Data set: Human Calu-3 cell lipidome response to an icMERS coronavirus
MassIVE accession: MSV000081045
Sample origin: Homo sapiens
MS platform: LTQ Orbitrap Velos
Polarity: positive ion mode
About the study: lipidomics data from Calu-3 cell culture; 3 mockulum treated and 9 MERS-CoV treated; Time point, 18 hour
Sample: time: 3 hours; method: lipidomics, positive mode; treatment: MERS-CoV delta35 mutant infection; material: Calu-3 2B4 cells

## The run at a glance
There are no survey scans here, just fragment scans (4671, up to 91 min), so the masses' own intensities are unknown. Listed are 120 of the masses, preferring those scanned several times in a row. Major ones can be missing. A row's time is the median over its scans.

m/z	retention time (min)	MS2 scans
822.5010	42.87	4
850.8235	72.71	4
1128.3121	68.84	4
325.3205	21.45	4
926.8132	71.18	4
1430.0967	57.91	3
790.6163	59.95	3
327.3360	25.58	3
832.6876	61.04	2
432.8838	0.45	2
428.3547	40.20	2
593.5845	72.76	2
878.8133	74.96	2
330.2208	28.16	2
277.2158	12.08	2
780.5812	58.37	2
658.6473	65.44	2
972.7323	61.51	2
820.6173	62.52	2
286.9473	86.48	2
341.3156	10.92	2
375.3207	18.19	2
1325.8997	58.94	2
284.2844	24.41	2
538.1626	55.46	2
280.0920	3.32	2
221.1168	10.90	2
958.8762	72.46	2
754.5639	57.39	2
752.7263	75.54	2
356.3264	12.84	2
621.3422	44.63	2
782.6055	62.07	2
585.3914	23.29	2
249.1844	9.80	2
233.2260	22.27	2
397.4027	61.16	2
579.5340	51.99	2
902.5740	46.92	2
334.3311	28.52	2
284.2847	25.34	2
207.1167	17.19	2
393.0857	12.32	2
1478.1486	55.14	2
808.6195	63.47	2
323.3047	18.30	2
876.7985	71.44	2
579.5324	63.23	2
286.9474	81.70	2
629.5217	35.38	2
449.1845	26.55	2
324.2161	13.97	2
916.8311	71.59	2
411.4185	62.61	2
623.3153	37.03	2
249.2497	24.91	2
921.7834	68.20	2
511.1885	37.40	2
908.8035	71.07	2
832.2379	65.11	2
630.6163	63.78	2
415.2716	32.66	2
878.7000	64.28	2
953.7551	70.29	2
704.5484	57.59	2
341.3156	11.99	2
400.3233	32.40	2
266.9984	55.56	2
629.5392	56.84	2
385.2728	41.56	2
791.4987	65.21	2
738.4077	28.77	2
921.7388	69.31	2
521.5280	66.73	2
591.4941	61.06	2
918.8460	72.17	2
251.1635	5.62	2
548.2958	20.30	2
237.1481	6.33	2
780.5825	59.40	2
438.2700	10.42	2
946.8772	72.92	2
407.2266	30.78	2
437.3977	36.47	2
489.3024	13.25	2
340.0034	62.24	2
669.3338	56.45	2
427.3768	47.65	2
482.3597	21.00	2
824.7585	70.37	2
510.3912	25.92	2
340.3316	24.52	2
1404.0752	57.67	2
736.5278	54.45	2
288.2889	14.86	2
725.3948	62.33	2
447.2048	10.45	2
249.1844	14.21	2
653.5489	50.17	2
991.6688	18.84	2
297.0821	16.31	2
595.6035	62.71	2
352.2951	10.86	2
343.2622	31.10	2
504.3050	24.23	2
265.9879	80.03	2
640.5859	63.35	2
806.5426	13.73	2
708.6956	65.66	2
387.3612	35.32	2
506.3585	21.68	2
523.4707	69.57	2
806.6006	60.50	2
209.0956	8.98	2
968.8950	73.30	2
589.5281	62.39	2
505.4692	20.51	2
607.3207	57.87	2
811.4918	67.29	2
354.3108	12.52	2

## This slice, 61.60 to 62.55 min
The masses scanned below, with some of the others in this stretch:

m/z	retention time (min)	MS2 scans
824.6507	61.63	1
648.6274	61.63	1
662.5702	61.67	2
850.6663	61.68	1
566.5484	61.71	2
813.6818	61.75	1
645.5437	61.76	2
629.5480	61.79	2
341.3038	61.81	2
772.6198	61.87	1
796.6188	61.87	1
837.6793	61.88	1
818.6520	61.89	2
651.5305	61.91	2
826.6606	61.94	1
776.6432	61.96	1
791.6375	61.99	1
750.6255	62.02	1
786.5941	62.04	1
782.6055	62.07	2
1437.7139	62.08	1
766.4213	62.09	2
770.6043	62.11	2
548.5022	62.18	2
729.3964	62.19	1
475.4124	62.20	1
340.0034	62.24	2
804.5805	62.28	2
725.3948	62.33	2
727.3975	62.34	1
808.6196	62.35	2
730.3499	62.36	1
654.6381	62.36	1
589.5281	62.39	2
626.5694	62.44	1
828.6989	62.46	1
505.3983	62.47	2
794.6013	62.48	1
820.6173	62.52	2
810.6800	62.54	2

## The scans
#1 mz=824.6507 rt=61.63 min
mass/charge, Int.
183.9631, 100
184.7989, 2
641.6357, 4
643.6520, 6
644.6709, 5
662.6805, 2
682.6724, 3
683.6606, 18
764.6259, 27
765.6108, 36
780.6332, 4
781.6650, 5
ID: Ion formula probably C48H91NO7P+. A better scan would help confirm this. Estimated probability 0.70.
Peak assignments: 644.6709 = C44H86NO+; 183.9631 = C2H3NO7P+

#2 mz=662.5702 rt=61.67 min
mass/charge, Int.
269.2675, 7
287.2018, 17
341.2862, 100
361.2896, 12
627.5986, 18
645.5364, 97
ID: Ion formula probably C41H76NO5+.

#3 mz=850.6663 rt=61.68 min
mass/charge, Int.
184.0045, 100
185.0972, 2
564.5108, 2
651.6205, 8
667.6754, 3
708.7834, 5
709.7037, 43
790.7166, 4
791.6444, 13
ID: Ion formula probably C50H93NO7P+. A better scan would help confirm this.

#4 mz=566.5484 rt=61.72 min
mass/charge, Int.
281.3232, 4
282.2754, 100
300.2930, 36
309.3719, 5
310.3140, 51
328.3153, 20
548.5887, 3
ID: Ion formula probably C36H72NO3+. A better scan would help confirm this. Some main peaks are unassigned, so the spectrum may be mixed.

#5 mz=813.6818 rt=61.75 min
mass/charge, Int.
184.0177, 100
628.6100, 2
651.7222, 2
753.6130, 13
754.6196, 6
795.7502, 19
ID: Ion formula probably C47H94N2O6P+. A better scan would help confirm this.

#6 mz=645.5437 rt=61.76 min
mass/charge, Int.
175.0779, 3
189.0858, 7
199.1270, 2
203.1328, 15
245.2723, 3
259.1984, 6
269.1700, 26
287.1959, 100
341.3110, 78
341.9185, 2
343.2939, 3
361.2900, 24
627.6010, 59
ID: Ion formula probably C41H73O5+. A better scan would help confirm this. Some main peaks are unassigned, so the spectrum may be mixed.

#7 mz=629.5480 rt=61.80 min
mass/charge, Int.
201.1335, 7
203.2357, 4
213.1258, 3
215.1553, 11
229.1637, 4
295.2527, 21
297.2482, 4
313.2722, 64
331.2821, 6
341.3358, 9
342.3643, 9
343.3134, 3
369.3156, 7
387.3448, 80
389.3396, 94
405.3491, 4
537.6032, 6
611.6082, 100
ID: The ion is C41H73O4+. A better scan would help confirm this.

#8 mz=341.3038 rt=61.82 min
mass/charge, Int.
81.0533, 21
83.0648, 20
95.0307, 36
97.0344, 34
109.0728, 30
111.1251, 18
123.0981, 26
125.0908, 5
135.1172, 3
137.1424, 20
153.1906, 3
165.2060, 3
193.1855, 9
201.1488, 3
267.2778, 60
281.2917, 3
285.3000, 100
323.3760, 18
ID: The ion is C21H41O3+. A better scan would help confirm this. Some main peaks are unassigned, so the spectrum may be mixed.

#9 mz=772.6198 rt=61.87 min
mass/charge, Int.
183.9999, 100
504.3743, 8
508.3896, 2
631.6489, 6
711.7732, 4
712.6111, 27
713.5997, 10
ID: Ion formula probably C44H87NO7P+. Estimated probability 0.61.
Peak assignments: 183.9999 = C3H7NO6P+

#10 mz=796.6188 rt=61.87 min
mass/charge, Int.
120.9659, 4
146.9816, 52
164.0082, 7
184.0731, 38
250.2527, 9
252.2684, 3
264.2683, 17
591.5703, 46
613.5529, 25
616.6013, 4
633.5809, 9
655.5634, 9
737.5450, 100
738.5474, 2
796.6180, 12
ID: Ion formula probably C44H88NNaO7P+. Estimated probability 0.80. Likely class: Glycerophospholipids.
Peak assignments: 796.6180 = C44H88NNaO7P+ (precursor); 737.5450 = C41H79NaO7P+; 633.5809 = C41H77O4+; 591.5703 = C39H75O3+; 264.2683 = C18H34N+; 250.2527 = C17H32N+; 164.0082 = C2H8NNaO4P+; 146.9816 = C2H5NaO4P+

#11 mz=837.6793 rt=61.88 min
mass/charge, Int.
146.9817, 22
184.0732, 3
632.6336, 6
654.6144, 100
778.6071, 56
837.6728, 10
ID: Likely the lipid SM 42:1;O2 (C47H95N2O6P, [M+Na]+). Estimated probability 0.83.
Peak assignments: 837.6728 = C47H95N2NaO6P+ (precursor); 778.6071 = C44H86NNaO6P+; 654.6144 = C42H81NNaO2+; 632.6336 = C42H82NO2+; 146.9817 = C2H5NaO4P+

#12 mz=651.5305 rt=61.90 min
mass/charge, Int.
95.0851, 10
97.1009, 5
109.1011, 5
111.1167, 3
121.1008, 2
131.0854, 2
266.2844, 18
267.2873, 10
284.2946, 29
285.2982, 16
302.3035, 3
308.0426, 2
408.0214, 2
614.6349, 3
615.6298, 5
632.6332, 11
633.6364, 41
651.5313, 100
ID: Ion formula probably C41H72NaO4+. Another ion of the same compound would help confirm this. Some main peaks are unassigned, so the spectrum may be mixed.

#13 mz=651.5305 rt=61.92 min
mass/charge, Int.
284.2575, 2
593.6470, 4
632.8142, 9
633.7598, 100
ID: Reads as inorganic or metal-containing ion. Estimated probability 0.65.

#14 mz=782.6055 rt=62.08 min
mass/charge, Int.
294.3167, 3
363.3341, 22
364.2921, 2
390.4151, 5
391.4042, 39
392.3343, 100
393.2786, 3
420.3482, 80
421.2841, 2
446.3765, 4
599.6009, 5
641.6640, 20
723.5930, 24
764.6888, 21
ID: Ion formula probably C45H85NO7P+. A better scan would help confirm this.

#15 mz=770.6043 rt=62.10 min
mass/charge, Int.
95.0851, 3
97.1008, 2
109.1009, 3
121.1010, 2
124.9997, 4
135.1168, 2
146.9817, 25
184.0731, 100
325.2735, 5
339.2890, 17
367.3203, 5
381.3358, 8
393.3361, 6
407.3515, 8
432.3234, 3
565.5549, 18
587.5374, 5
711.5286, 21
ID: Ion formula probably C42H86NNaO7P+. Estimated probability 0.81. Likely class: Glycerophospholipids.
Peak assignments: 711.5286 = C39H77NaO7P+; 565.5549 = C37H73O3+; 407.3515 = C26H47O3+; 393.3361 = C25H45O3+; 381.3358 = C24H45O3+; 367.3203 = C23H43O3+; 339.2890 = C21H39O3+; 325.2735 = C20H37O3+; 146.9817 = C2H5NaO4P+

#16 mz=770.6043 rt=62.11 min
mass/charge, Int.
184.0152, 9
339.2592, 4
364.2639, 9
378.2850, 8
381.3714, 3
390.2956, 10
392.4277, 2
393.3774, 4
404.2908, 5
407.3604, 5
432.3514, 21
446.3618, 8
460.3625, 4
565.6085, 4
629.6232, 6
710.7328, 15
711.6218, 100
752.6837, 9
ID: Ion formula probably C44H85NO7P+. Some main peaks are unassigned, so the spectrum may be mixed.

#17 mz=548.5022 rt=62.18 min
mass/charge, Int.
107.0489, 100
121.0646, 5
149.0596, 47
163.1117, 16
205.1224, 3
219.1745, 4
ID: Likely Irganox 1076, CCCCCCCCCCCCCCCCCCOC(=O)CCc1cc(C(C)(C)C)c(O)c(C(C)(C)C)c1 or a close isomer (C35H62O3, [M+NH4]+). Estimated probability 0.81. Likely class: Fatty Acyls.
Peak assignments: 219.1745 = C15H23O+; 163.1117 = C11H15O+; 149.0596 = C9H9O2+; 121.0646 = C8H9O+; 107.0489 = C7H7O+

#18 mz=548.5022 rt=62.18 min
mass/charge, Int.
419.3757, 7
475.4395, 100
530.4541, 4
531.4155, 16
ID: The ion is C35H66NO3+. Estimated probability 0.97. Likely class: Fatty Acyls. A better scan would help confirm this.
Peak assignments: 475.4395 = C31H57NO2+•

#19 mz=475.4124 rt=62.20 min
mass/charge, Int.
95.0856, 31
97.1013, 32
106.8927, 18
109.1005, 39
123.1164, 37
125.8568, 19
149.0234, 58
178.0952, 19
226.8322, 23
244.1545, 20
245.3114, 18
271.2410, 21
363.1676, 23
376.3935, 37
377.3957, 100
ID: Ion formula probably C31H55O3+. A better scan would help confirm this.

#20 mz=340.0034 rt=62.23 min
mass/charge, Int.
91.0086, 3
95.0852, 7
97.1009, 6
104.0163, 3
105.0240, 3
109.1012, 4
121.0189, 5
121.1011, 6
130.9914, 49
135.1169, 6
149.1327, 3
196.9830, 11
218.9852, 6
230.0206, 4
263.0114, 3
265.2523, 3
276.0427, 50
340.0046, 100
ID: By mass alone: 135.1169 C10H15+, 121.1011 C9H13+, 109.1012 C8H13+, 97.1009 C7H13+, 95.0852 C7H11+. No confident formula. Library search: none.

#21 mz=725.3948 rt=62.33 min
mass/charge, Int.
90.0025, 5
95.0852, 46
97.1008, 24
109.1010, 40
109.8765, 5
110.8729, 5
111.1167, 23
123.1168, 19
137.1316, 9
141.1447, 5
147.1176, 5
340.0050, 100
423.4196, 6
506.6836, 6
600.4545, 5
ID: By mass alone: 123.1168 C9H15+, 111.1167 C8H15+, 109.1010 C8H13+, 97.1008 C7H13+, 95.0852 C7H11+. No confident formula. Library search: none.

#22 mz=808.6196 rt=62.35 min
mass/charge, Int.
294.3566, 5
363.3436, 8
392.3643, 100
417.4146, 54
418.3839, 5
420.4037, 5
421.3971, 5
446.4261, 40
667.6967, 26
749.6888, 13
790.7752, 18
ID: The ion is C47H87NO7P+. A better scan would help confirm this.

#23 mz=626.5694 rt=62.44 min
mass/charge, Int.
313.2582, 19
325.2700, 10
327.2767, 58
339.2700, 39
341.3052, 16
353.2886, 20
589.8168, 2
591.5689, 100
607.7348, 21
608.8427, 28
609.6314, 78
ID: Ion formula probably C38H76NO5+.

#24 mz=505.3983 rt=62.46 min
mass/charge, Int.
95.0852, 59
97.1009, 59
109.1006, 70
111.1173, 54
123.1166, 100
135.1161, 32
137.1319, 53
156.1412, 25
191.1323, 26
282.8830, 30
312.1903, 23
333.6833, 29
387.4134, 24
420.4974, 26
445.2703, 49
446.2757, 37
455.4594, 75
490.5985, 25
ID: Ion formula probably C30H53N2O4+. Estimated probability 0.74.
Peak assignments: 137.1319 = C10H17+; 135.1161 = C10H15+; 123.1166 = C9H15+; 111.1173 = C8H15+; 109.1006 = C8H13+; 97.1009 = C7H13+; 95.0852 = C7H11+

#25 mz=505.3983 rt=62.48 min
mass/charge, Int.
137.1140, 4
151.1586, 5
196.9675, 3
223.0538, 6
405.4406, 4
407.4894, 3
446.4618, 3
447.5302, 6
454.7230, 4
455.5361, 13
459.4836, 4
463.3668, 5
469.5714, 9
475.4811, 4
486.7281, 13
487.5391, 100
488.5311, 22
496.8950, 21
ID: Ion formula probably C30H53N2O4+. A better scan would help confirm this. Some main peaks are unassigned, so the spectrum may be mixed.

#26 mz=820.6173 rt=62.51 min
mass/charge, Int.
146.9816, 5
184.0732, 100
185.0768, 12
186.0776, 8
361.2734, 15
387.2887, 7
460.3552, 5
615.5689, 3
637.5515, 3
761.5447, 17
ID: C48H87NO7P+; most likely C48H86NO7P as [M+H]+. No structure assigned. Estimated probability 0.84. Likely class: Glycerophospholipids.
Peak assignments: 761.5447 = C45H78O7P+; 460.3552 = C25H51NO4P+; 387.2887 = C25H39O3+; 361.2734 = C23H37O3+; 184.0732 = C5H15NO4P+

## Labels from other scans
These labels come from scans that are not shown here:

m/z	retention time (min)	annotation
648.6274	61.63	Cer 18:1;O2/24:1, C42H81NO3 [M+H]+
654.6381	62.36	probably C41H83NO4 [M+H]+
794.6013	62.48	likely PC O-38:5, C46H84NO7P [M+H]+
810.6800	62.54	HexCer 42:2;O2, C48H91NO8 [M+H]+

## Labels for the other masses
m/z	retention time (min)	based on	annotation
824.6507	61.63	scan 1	tentatively C48H91NO7P+
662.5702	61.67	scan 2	tentatively C41H76NO5+
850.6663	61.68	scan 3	tentatively C50H93NO7P+
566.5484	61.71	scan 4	tentatively C36H72NO3+ (the spectrum may be mixed)
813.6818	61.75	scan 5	tentatively C47H94N2O6P+
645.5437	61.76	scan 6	tentatively C41H73O5+ (the spectrum may be mixed)
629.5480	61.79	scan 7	probably C41H73O4+
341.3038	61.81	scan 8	probably C21H41O3+ (the spectrum may be mixed)
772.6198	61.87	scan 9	tentatively C44H87NO7P+
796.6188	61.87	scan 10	tentatively C44H88NNaO7P+
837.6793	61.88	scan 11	likely SM 42:1;O2, C47H95N2O6P [M+Na]+
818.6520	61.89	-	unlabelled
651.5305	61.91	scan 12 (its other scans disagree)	tentatively C41H72NaO4+ (the spectrum may be mixed)
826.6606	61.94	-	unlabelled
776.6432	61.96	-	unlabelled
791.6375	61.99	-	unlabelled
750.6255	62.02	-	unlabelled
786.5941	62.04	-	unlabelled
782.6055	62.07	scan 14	tentatively C45H85NO7P+
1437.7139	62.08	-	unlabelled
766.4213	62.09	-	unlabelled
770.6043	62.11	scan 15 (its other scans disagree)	tentatively C42H86NNaO7P+
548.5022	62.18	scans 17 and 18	likely Irganox 1076 or an isomer, C35H62O3 [M+NH4]+, usually a lab contaminant
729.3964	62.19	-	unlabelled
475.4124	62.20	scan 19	tentatively C31H55O3+
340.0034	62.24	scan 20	unlabelled
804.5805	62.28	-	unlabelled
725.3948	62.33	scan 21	unlabelled
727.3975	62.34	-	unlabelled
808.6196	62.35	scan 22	probably C47H87NO7P+
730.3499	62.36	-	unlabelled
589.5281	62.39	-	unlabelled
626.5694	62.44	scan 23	tentatively C38H76NO5+
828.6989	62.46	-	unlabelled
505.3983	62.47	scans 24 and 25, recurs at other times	tentatively C30H53N2O4+ (perhaps background, or a peak's tail)
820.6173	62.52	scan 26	probably C48H86NO7P [M+H]+